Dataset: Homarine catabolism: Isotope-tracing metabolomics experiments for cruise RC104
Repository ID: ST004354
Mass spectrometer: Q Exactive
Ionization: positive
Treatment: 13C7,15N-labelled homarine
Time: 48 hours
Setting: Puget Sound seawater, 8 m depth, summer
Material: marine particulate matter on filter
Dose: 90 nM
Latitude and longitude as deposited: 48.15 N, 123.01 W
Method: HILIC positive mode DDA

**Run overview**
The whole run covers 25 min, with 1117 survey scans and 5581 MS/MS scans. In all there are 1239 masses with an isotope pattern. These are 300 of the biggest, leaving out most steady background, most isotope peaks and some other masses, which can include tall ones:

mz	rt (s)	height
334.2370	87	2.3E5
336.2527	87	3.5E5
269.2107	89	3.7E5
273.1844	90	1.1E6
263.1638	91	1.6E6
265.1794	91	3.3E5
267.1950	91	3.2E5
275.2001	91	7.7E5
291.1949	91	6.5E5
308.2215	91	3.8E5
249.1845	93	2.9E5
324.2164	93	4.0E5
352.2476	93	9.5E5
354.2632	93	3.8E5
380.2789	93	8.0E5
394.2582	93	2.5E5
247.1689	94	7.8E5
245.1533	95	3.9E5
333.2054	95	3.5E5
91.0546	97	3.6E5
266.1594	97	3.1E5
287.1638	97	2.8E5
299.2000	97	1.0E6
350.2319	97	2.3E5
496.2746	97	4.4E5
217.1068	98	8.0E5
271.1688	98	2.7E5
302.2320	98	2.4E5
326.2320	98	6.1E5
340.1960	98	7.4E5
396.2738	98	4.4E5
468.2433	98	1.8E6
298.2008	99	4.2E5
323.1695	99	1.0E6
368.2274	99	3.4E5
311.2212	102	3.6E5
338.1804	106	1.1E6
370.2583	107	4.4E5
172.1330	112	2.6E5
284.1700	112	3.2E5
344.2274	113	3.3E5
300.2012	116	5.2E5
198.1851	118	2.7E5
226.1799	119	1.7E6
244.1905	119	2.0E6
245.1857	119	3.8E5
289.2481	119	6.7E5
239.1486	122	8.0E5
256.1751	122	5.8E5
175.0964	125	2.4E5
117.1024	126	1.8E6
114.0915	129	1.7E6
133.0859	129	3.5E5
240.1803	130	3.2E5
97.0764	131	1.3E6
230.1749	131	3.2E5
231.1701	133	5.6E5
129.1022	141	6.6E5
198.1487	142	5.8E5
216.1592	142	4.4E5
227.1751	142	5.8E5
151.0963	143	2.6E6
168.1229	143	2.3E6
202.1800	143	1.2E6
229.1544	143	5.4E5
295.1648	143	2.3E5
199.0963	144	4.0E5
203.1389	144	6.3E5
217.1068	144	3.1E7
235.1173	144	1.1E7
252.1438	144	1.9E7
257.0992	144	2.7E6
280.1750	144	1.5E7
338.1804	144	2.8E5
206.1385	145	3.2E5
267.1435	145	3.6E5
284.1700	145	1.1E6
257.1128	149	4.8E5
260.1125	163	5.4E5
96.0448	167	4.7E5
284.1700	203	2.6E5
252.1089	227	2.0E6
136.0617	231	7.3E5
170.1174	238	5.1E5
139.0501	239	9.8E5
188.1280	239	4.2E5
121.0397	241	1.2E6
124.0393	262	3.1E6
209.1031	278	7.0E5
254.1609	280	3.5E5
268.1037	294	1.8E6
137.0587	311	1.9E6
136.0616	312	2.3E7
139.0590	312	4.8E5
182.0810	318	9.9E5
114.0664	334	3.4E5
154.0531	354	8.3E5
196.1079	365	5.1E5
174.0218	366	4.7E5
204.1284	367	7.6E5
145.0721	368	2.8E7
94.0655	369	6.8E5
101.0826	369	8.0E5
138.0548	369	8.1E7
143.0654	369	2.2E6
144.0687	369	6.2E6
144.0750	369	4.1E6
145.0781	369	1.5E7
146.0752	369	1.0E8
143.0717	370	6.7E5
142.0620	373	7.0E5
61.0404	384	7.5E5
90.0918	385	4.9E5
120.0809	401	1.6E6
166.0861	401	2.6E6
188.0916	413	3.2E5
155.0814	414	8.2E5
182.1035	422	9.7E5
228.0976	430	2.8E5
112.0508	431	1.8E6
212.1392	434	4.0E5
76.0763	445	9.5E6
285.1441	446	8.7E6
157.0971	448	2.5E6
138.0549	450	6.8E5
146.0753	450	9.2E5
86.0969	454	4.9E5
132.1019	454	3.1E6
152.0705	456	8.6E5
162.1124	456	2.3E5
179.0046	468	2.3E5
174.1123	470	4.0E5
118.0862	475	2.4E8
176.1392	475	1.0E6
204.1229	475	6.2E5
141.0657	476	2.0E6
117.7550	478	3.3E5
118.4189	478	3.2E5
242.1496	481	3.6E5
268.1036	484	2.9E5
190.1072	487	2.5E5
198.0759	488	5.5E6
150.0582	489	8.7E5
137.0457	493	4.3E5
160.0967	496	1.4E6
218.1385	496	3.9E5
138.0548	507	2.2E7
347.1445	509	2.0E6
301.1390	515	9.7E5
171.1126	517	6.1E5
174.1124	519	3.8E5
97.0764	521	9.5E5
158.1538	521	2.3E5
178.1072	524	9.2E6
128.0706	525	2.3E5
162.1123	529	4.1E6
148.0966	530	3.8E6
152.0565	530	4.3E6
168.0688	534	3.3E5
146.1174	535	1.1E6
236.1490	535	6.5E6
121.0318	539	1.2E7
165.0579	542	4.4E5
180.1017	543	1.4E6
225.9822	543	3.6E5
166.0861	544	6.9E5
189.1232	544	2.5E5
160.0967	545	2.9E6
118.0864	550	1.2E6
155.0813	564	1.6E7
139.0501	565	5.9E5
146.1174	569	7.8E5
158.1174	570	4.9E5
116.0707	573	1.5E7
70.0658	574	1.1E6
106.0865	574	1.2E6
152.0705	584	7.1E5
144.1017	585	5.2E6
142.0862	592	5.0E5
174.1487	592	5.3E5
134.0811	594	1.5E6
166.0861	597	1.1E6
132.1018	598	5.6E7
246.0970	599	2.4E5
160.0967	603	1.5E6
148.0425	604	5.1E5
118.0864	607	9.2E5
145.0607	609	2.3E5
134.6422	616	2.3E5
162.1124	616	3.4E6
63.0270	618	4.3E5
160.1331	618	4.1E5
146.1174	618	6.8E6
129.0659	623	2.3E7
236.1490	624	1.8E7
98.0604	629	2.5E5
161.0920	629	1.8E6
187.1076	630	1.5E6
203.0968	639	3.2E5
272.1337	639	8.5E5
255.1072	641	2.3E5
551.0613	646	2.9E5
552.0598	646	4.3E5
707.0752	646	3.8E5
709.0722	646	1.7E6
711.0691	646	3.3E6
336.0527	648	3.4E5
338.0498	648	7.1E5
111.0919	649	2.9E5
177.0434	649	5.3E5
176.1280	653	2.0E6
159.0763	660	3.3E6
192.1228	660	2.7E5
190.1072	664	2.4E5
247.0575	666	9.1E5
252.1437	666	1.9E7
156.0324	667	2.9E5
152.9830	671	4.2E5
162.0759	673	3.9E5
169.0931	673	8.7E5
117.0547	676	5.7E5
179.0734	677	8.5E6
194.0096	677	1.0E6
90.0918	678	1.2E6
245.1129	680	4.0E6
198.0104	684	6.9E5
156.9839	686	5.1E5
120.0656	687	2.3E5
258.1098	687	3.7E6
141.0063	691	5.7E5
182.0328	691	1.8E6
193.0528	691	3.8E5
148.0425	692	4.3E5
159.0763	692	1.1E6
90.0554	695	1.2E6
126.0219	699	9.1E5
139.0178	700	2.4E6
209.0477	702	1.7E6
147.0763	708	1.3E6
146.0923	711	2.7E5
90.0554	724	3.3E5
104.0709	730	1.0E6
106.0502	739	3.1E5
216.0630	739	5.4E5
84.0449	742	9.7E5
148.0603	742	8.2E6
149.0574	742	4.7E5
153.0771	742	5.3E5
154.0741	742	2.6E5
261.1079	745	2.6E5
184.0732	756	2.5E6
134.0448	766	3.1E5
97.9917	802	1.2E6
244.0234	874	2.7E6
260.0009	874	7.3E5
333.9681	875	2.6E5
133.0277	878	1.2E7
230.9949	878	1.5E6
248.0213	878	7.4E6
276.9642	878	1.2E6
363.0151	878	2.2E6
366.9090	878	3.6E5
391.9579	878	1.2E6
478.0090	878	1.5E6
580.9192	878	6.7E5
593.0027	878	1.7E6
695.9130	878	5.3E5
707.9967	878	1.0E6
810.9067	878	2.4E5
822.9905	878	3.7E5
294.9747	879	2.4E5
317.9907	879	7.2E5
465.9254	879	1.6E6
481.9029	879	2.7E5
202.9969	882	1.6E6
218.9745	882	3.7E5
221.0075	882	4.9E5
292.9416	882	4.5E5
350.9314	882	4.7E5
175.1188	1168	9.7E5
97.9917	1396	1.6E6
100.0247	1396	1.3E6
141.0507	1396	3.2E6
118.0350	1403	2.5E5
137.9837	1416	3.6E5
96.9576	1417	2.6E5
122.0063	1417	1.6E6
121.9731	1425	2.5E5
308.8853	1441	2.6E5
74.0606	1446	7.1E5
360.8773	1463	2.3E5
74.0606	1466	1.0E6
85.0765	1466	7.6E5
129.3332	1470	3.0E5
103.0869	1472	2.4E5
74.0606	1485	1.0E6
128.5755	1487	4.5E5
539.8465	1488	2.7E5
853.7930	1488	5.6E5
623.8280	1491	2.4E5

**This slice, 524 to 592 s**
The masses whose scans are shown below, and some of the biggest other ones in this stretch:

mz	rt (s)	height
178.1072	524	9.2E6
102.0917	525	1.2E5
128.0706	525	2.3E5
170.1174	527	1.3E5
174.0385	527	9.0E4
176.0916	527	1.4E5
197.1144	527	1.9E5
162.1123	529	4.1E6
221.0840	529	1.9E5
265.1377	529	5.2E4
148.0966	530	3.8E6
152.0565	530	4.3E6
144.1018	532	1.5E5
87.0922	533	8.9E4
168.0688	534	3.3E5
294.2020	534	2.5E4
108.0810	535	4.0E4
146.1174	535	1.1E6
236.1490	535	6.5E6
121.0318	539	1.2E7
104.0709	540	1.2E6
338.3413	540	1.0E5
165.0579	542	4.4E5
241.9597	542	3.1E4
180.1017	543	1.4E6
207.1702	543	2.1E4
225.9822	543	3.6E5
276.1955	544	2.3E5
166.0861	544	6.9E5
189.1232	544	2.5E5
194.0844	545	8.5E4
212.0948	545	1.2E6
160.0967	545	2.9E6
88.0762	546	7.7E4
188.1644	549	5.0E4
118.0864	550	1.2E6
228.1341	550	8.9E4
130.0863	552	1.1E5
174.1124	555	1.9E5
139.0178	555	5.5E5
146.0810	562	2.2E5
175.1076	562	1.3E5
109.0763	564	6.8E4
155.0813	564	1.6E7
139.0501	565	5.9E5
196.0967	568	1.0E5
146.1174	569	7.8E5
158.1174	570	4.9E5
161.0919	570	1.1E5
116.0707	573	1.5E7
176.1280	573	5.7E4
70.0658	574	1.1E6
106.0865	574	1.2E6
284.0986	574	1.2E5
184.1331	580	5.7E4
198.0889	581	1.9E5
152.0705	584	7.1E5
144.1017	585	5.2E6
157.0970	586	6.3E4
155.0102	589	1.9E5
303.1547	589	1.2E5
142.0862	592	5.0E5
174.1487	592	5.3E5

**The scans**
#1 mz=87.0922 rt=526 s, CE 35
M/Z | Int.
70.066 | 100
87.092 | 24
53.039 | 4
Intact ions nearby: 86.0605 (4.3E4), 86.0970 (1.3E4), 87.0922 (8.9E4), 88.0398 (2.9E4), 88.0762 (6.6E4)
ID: Ion C4H11N2+, likely [M+H]+ of C4H10N2; structure open. (p = 0.85).
Chance of each structure for C4H10N2 [M+H]+:
  2-methylprop-1-ene-1,1-diamine, CC(C)=C(N)N: 11%
  1-imino-2-methylpropan-2-amine, CC(C)(N)C=N: 4%
  but-3-ene-1,1-diamine, C=CCC(N)N: 4%
  2-(methylideneamino)propan-2-amine, C=NC(C)(C)N: 4%
  pyrrolidin-3-amine, NC1CCNC1: 3%
  not listed: 74%
Annotated peaks:
  70.066 C4H8N+ (NH3 lost)
  87.092 C4H11N2+ (precursor)

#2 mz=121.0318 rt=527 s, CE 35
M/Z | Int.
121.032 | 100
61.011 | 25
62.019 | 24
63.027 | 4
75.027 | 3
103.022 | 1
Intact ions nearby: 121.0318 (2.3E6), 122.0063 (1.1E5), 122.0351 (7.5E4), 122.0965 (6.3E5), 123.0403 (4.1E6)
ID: Ion C4H9O2S+, likely [M+H]+ of C4H8O2S; structure open. (p = 0.96). Likely class: Carboxylic acids and derivatives.
Annotated peaks:
  61.011 C2H5S+ (C2H4O2 lost)
  63.027 C2H7S+ (C2H2O2 lost)
  75.027 C3H7S+ (CH2O2 lost)
  103.022 C4H7OS+ (H2O lost)
  121.032 C4H9O2S+ (precursor)

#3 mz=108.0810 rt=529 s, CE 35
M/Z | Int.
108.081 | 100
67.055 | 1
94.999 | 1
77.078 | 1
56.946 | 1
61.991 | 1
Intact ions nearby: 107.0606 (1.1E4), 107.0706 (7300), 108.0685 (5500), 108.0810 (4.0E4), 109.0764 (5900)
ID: Ion formula probably C7H10N+.

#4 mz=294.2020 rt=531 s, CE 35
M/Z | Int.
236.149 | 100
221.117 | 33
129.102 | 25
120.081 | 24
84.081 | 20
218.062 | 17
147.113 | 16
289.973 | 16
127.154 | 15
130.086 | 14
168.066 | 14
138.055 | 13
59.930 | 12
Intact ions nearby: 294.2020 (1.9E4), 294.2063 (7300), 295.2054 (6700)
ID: By mass alone: 147.113 C6H15N2O2+, 130.086 C6H12NO2+, 129.102 C6H13N2O+, 120.081 C8H10N+, 84.081 C5H10N+. No confident formula. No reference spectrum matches.

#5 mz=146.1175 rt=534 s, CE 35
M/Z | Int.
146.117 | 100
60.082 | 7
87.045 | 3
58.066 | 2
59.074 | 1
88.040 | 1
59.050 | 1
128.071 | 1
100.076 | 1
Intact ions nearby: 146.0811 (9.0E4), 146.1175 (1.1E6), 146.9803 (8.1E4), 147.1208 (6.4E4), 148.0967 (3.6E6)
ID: [M]+ of C7H16NO2; best candidate, uncertain: Deoxycarnitine, C[N+](C)(C)CCCC(=O)O. This scan alone may not settle the call. (p = 0.62).
Chance of each structure for C7H16NO2 [M]+:
  Deoxycarnitine, C[N+](C)(C)CCCC(=O)O: 62%
  Acetylcholine, CC(=O)OCC[N+](C)(C)C: 14%
  not listed: 24%
Annotated peaks:
  58.066 C3H8N+ (C4H8O2 lost)
  59.050 C3H7O+ (C4H9NO lost)
  60.082 C3H10N+ (C4H6O2 lost)
  87.045 C4H7O2+ (C3H9N lost)
  88.040 C3H6NO2+ (C4H10 lost)
  100.076 C5H10NO+ (C2H6O lost)
  146.117 C7H16NO2+ (precursor)

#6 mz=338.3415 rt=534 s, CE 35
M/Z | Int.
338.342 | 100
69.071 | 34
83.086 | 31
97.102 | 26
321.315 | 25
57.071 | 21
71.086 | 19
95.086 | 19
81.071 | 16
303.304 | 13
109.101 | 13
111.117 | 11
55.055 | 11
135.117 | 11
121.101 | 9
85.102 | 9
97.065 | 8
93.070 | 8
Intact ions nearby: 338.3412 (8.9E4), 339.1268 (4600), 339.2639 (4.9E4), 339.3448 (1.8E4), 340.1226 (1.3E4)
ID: Ion C22H44NO+, likely [M+H]+ of C22H43NO; structure open. (p = 0.94).
Annotated peaks:
  55.055 C4H7+
  57.071 C4H9+
  69.071 C5H9+
  71.086 C5H11+
  81.071 C6H9+
  83.086 C6H11+
  85.102 C6H13+
  93.070 C7H9+
  95.086 C7H11+
  97.065 C6H9O+
  97.102 C7H13+
  109.101 C8H13+
  111.117 C8H15+
  121.101 C9H13+
  135.117 C10H15+
  321.315 C22H41O+ (NH3 lost)
  338.342 C22H44NO+ (precursor)

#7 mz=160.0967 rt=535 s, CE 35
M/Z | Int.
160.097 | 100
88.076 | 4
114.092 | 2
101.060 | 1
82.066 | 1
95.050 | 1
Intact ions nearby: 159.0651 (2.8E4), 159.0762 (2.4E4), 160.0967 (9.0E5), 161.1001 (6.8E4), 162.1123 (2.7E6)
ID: Ion C7H14NO3+, likely [M+H]+ of C7H13NO3; structure open. (p = 0.70).
Annotated peaks:
  82.066 C5H8N+ (C2H6O3 lost)
  88.076 C4H10NO+ (C3H4O2 lost)
  95.050 C6H7O+
  101.060 C5H9O2+ (C2H5NO lost)
  114.092 C6H12NO+ (CH2O2 lost)
  160.097 C7H14NO3+ (precursor)

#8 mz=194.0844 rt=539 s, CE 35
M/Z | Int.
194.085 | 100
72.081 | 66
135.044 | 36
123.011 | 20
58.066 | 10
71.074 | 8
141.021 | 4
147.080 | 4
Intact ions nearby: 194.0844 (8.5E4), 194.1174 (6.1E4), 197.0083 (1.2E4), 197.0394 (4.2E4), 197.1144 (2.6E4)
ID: Ion formula probably C7H16NO3S+. (p = 0.77).
Annotated peaks:
  58.066 C3H8N+
  72.081 C4H10N+
  123.011 C3H7O3S+ (C4H9N lost)
  194.085 C7H16NO3S+ (precursor)

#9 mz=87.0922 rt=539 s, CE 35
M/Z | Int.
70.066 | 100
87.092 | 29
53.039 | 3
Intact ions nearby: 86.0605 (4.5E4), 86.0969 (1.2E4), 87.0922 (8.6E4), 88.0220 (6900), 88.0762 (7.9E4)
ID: Ion C4H11N2+, likely [M+H]+ of C4H10N2; structure open. (p = 0.87).
Annotated peaks:
  70.066 C4H8N+ (NH3 lost)
  87.092 C4H11N2+ (precursor)

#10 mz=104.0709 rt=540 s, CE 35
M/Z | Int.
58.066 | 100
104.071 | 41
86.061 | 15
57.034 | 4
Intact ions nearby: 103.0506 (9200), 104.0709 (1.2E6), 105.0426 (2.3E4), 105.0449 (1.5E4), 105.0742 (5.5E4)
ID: Tentatively 3-aminoisobutanoic acid, CC(CN)C(=O)O or a related isomer (C4H9NO2, [M+H]+). (p = 0.58).
Chance of each structure for C4H9NO2 [M+H]+:
  3-aminoisobutanoic acid, CC(CN)C(=O)O: 18%
  not listed: 82%
Annotated peaks:
  58.066 C3H8N+ (CH2O2 lost)
  86.061 C4H8NO+ (H2O lost)
  104.071 C4H10NO2+ (precursor)

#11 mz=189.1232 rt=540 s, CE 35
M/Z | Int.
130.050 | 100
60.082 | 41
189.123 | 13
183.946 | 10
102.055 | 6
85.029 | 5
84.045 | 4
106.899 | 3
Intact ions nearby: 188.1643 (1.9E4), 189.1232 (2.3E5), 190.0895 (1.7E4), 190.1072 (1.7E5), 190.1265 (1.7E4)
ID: Composition C8H17N2O3+; not identified further. (p = 1.00).
Annotated peaks:
  60.082 C3H10N+
  84.045 C4H6NO+
  85.029 C4H5O2+
  102.055 C4H8NO2+ (C4H9NO lost)
  130.050 C5H8NO3+ (C3H9N lost)
  189.123 C8H17N2O3+ (precursor)

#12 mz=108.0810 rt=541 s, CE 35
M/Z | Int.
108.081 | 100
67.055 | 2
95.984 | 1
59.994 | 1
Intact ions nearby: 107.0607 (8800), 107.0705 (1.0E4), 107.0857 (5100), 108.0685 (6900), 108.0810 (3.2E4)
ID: Ion formula probably C7H10N+.

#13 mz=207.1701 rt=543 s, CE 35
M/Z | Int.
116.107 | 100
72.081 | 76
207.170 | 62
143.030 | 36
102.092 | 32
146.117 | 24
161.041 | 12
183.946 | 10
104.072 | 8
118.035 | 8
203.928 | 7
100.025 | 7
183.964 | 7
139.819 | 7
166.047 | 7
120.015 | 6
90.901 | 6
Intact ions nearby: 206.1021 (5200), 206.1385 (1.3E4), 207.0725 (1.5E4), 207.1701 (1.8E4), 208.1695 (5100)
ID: Composition C9H23N2O3+; not identified further. This ion alone may not settle the call. (p = 0.92).
Annotated peaks:
  72.081 C4H10N+
  102.092 C5H12NO+
  104.072 C4H10NO2+
  116.107 C6H14NO+ (C3H9NO2 lost)
  146.117 C7H16NO2+ (C2H7NO lost)
  207.170 C9H23N2O3+ (precursor)

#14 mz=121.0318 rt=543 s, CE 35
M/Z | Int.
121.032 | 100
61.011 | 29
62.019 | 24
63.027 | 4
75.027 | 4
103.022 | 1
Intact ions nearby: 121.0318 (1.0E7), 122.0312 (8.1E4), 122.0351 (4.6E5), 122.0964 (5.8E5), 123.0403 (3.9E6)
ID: Ion C4H9O2S+, likely [M+H]+ of C4H8O2S; structure open. (p = 0.96).
Annotated peaks:
  61.011 C2H5S+ (C2H4O2 lost)
  63.027 C2H7S+ (C2H2O2 lost)
  75.027 C3H7S+ (CH2O2 lost)
  103.022 C4H7OS+ (H2O lost)
  121.032 C4H9O2S+ (precursor)

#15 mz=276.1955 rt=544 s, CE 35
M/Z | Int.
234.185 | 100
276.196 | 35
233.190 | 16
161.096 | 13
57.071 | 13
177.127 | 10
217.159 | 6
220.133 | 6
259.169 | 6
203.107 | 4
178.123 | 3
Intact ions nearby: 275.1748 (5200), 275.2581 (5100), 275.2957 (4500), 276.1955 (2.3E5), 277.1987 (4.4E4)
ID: Composition C17H26NO2+; not identified further. (p = 0.93).
Chance of each structure for C17H25NO2 [M+H]+:
  CC(C)(C)c1cc(C2CC(=O)N2)cc(C(C)(C)C)c1O (in silico): 10%
  3-(3,5-ditert-butyl-2-hydroxyphenyl)prop-2-enamide, CC(C)(C)c1cc(C=CC(N)=O)c(O)c(C(C)(C)C)c1: 3%
  not listed: 87%
Annotated peaks:
  57.071 C4H9+
  161.096 C11H13O+
  177.127 C12H17O+ (C5H9NO lost)
  217.159 C15H21O+ (C2H5NO lost)
  220.133 C13H18NO2+ (C4H8 lost)
  233.190 C16H25O+ (HNCO lost)
  234.185 C15H24NO+ (C2H2O lost)
  259.169 C17H23O2+ (NH3 lost)
  276.196 C17H26NO2+ (precursor)

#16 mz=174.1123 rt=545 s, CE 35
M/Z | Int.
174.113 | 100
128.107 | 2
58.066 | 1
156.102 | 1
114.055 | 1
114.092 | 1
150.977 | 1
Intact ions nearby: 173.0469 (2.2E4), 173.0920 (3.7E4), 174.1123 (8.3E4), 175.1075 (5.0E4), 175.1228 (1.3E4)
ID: Composition C8H16NO3+; not identified further. (p = 1.00).
Annotated peaks:
  58.066 C3H8N+
  114.055 C5H8NO2+ (C3H8O lost)
  114.092 C6H12NO+ (C2H4O2 lost)
  128.107 C7H14NO+ (CH2O2 lost)
  156.102 C8H14NO2+ (H2O lost)
  174.113 C8H16NO3+ (precursor)

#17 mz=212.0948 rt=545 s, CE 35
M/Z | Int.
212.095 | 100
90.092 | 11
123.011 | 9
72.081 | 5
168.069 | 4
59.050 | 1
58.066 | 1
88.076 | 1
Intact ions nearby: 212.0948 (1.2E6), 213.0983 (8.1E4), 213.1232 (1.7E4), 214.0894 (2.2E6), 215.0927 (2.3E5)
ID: Composition C7H18NO4S+; not identified further. (p = 1.00). Likely class: Organic sulfonic acids and derivatives.
Annotated peaks:
  58.066 C3H8N+
  59.050 C3H7O+
  72.081 C4H10N+
  88.076 C4H10NO+
  90.092 C4H12NO+
  123.011 C3H7O3S+ (C4H11NO lost)
  168.069 C5H14NO3S+ (C2H4O lost)
  212.095 C7H18NO4S+ (precursor)

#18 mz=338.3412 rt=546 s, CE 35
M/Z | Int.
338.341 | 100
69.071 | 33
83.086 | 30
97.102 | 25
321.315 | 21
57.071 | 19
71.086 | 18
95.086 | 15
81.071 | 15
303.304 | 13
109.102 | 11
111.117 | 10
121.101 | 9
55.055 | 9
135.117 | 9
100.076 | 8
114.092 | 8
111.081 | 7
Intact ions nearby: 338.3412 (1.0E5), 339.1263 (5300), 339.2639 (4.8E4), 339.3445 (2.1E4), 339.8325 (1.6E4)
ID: Ion C22H44NO+, likely [M+H]+ of C22H43NO; structure open. (p = 0.94).
Annotated peaks:
  55.055 C4H7+
  57.071 C4H9+
  69.071 C5H9+
  71.086 C5H11+
  81.071 C6H9+
  83.086 C6H11+
  95.086 C7H11+
  97.102 C7H13+
  100.076 C5H10NO+
  109.102 C8H13+
  111.081 C7H11O+
  111.117 C8H15+
  114.092 C6H12NO+
  121.101 C9H13+
  135.117 C10H15+
  321.315 C22H41O+ (NH3 lost)
  338.341 C22H44NO+ (precursor)

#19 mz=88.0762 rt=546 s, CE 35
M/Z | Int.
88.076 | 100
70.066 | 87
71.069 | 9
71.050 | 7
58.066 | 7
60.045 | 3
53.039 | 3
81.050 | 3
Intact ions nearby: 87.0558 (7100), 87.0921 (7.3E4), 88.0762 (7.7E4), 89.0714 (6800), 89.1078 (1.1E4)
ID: Ion C4H10NO+, likely [M+H]+ of C4H9NO; structure open. (p = 0.79).
Chance of each structure for C4H9NO [M+H]+:
  2-methylazetidin-2-ol, CC1(O)CCN1: 4%
  3-aminobut-3-en-2-ol, C=C(N)C(C)O: 4%
  1-imino-2-methylpropan-2-ol, CC(C)(O)C=N: 3%
  not listed: 89%
Annotated peaks:
  58.066 C3H8N+ (CH2O lost)
  70.066 C4H8N+ (H2O lost)
  71.050 C4H7O+ (NH3 lost)
  88.076 C4H10NO+ (precursor)

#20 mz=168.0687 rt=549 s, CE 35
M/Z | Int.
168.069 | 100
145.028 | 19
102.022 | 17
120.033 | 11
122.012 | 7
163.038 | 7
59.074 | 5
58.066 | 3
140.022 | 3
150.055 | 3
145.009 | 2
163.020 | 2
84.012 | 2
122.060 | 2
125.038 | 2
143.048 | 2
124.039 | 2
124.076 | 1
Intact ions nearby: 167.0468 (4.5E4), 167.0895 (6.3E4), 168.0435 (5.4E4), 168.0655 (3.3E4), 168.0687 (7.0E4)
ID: Composition C5H14NO3S+; not identified further. This scan alone may not settle the call. The spectrum may be mixed.

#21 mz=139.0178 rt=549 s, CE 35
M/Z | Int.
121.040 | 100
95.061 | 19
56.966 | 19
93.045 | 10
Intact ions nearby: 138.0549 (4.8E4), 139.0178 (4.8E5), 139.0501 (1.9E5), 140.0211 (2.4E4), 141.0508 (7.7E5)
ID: Probably not a sample metabolite as such: calcium adduct ion, CaC4H7N2O+. This scan alone may not settle the call. (p = 0.90)

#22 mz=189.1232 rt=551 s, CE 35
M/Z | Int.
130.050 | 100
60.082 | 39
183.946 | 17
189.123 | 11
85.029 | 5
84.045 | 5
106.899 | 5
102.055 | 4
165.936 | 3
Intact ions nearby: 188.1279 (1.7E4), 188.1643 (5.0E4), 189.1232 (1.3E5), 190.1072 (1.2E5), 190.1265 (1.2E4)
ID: Composition C8H17N2O3+; not identified further. (p = 1.00).
Annotated peaks:
  60.082 C3H10N+
  84.045 C4H6NO+
  85.029 C4H5O2+
  102.055 C4H8NO2+ (C4H9NO lost)
  130.050 C5H8NO3+ (C3H9N lost)
  189.123 C8H17N2O3+ (precursor)

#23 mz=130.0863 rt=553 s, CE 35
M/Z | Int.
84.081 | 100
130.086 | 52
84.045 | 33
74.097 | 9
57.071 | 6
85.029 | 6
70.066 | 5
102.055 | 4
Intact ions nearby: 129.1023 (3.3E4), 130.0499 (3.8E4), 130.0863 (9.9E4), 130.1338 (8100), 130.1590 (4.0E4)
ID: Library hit: Pipecolic acid; C6H11NO2; [M+H]+; O=C(O)C1CCCCN1.
Annotated peaks:
  57.071 C4H9+ (C2H3NO2 lost)
  74.097 C4H12N+ (C2O2 lost)
  84.045 C4H6NO+ (C2H6O lost)
  84.081 C5H10N+ tetrahydropyridinium (piperidine type)
  130.086 C6H12NO2+ (precursor)

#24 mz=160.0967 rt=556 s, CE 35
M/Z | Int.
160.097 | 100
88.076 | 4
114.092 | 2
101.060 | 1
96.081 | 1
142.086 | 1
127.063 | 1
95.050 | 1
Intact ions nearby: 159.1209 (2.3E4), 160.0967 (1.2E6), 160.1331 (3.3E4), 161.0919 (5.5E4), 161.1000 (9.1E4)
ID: Ion C7H14NO3+, likely [M+H]+ of C7H13NO3; structure open. (p = 0.90).
Chance of each structure for C7H13NO3 [M+H]+:
  Betonicine, C[N+]1(C)CC(O)CC1C(=O)[O-]: 23%
  1-ethyl-4-hydroxypyrrolidine-2-carboxylic acid, CCN1CC(O)CC1C(=O)O: 6%
  4-hydroxy-1-methylpiperidine-2-carboxylic acid, CN1CCC(O)CC1C(=O)O: 3%
  not listed: 68%
Annotated peaks:
  88.076 C4H10NO+ (C3H4O2 lost)
  95.050 C6H7O+
  96.081 C6H10N+ (CH2O2 + H2O lost)
  101.060 C5H9O2+ (C2H5NO lost)
  114.092 C6H12NO+ (CH2O2 lost)
  142.086 C7H12NO2+ (H2O lost)
  160.097 C7H14NO3+ (precursor)

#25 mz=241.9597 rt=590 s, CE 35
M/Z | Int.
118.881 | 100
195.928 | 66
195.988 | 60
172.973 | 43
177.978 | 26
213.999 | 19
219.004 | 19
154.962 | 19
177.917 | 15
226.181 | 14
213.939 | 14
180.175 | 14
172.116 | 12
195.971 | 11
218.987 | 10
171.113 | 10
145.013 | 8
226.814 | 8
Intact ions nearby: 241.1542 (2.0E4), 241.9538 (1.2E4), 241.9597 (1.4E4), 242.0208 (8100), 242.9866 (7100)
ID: Reads as inorganic or metal-containing ion. (p = 0.65) The spectrum may be mixed.

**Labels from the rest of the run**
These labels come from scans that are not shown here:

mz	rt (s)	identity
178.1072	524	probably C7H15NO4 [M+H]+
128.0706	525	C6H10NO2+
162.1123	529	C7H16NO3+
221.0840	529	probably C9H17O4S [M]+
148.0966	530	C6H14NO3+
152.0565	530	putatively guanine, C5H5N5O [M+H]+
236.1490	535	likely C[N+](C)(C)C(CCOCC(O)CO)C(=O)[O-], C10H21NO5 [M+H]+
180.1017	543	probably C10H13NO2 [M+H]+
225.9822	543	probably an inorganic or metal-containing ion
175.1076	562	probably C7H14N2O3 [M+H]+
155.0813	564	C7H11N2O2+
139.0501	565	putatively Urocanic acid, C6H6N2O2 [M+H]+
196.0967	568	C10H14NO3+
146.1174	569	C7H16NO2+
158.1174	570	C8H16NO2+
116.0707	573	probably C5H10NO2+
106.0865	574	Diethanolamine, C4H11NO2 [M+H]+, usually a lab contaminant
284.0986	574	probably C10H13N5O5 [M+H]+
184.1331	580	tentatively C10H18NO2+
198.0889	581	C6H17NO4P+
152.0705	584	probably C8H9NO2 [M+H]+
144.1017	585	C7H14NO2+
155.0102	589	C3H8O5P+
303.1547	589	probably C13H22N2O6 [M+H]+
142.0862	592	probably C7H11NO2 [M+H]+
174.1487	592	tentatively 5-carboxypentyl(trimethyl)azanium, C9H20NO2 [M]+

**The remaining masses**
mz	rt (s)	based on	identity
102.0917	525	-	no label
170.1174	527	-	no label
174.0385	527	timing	probably [M+Na]+ of the molecule that gives 152.0565 (putatively guanine)
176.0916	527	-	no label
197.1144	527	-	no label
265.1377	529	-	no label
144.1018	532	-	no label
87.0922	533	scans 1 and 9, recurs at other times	probably C4H10N2 [M+H]+ (perhaps background, or a peak's tail)
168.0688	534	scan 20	probably C5H14NO3S+ (the spectrum may be mixed)
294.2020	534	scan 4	no label
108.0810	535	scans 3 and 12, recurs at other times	tentatively C7H10N+ (perhaps background, or a peak's tail)
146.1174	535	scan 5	tentatively Deoxycarnitine, C7H16NO2 [M]+
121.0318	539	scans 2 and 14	probably C4H8O2S [M+H]+
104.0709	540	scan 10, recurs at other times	tentatively 3-aminoisobutanoic acid or an isomer, C4H9NO2 [M+H]+ (perhaps background, or a peak's tail)
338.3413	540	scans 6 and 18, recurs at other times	probably C22H43NO [M+H]+ (perhaps background, or a peak's tail)
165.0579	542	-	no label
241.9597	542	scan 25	probably an inorganic or metal-containing ion
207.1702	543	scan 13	probably C9H23N2O3+
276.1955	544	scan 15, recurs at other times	C17H26NO2+ (perhaps background, or a peak's tail)
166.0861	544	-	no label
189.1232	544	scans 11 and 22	C8H17N2O3+
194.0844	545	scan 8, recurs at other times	tentatively C7H16NO3S+ (perhaps background, or a peak's tail)
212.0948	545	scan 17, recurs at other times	C7H18NO4S+ (perhaps background, or a peak's tail)
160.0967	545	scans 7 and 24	probably C7H13NO3 [M+H]+
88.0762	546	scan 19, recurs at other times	probably C4H9NO [M+H]+ (perhaps background, or a peak's tail)
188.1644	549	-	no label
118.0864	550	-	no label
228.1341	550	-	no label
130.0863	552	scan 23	putatively Pipecolic acid, C6H11NO2 [M+H]+
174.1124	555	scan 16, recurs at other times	C8H16NO3+ (perhaps background, or a peak's tail)
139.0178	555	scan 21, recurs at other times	probably a calcium adduct ion (perhaps background, or a peak's tail)
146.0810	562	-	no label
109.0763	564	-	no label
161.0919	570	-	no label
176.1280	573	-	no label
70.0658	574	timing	probably [M+H-2H2O]+ of the molecule that gives 106.0865 (Diethanolamine), usually a lab contaminant
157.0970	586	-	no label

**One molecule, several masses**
- At 530 s, 2 masses probably come from one molecule, putatively guanine (C5H5N5O): 152.0565 [M+H]+ and 174.0385 [M+Na]+.
- At 574 s, 2 masses probably come from one molecule, Diethanolamine (C4H11NO2), usually a lab contaminant: 106.0865 [M+H]+ and 70.0658 [M+H-2H2O]+.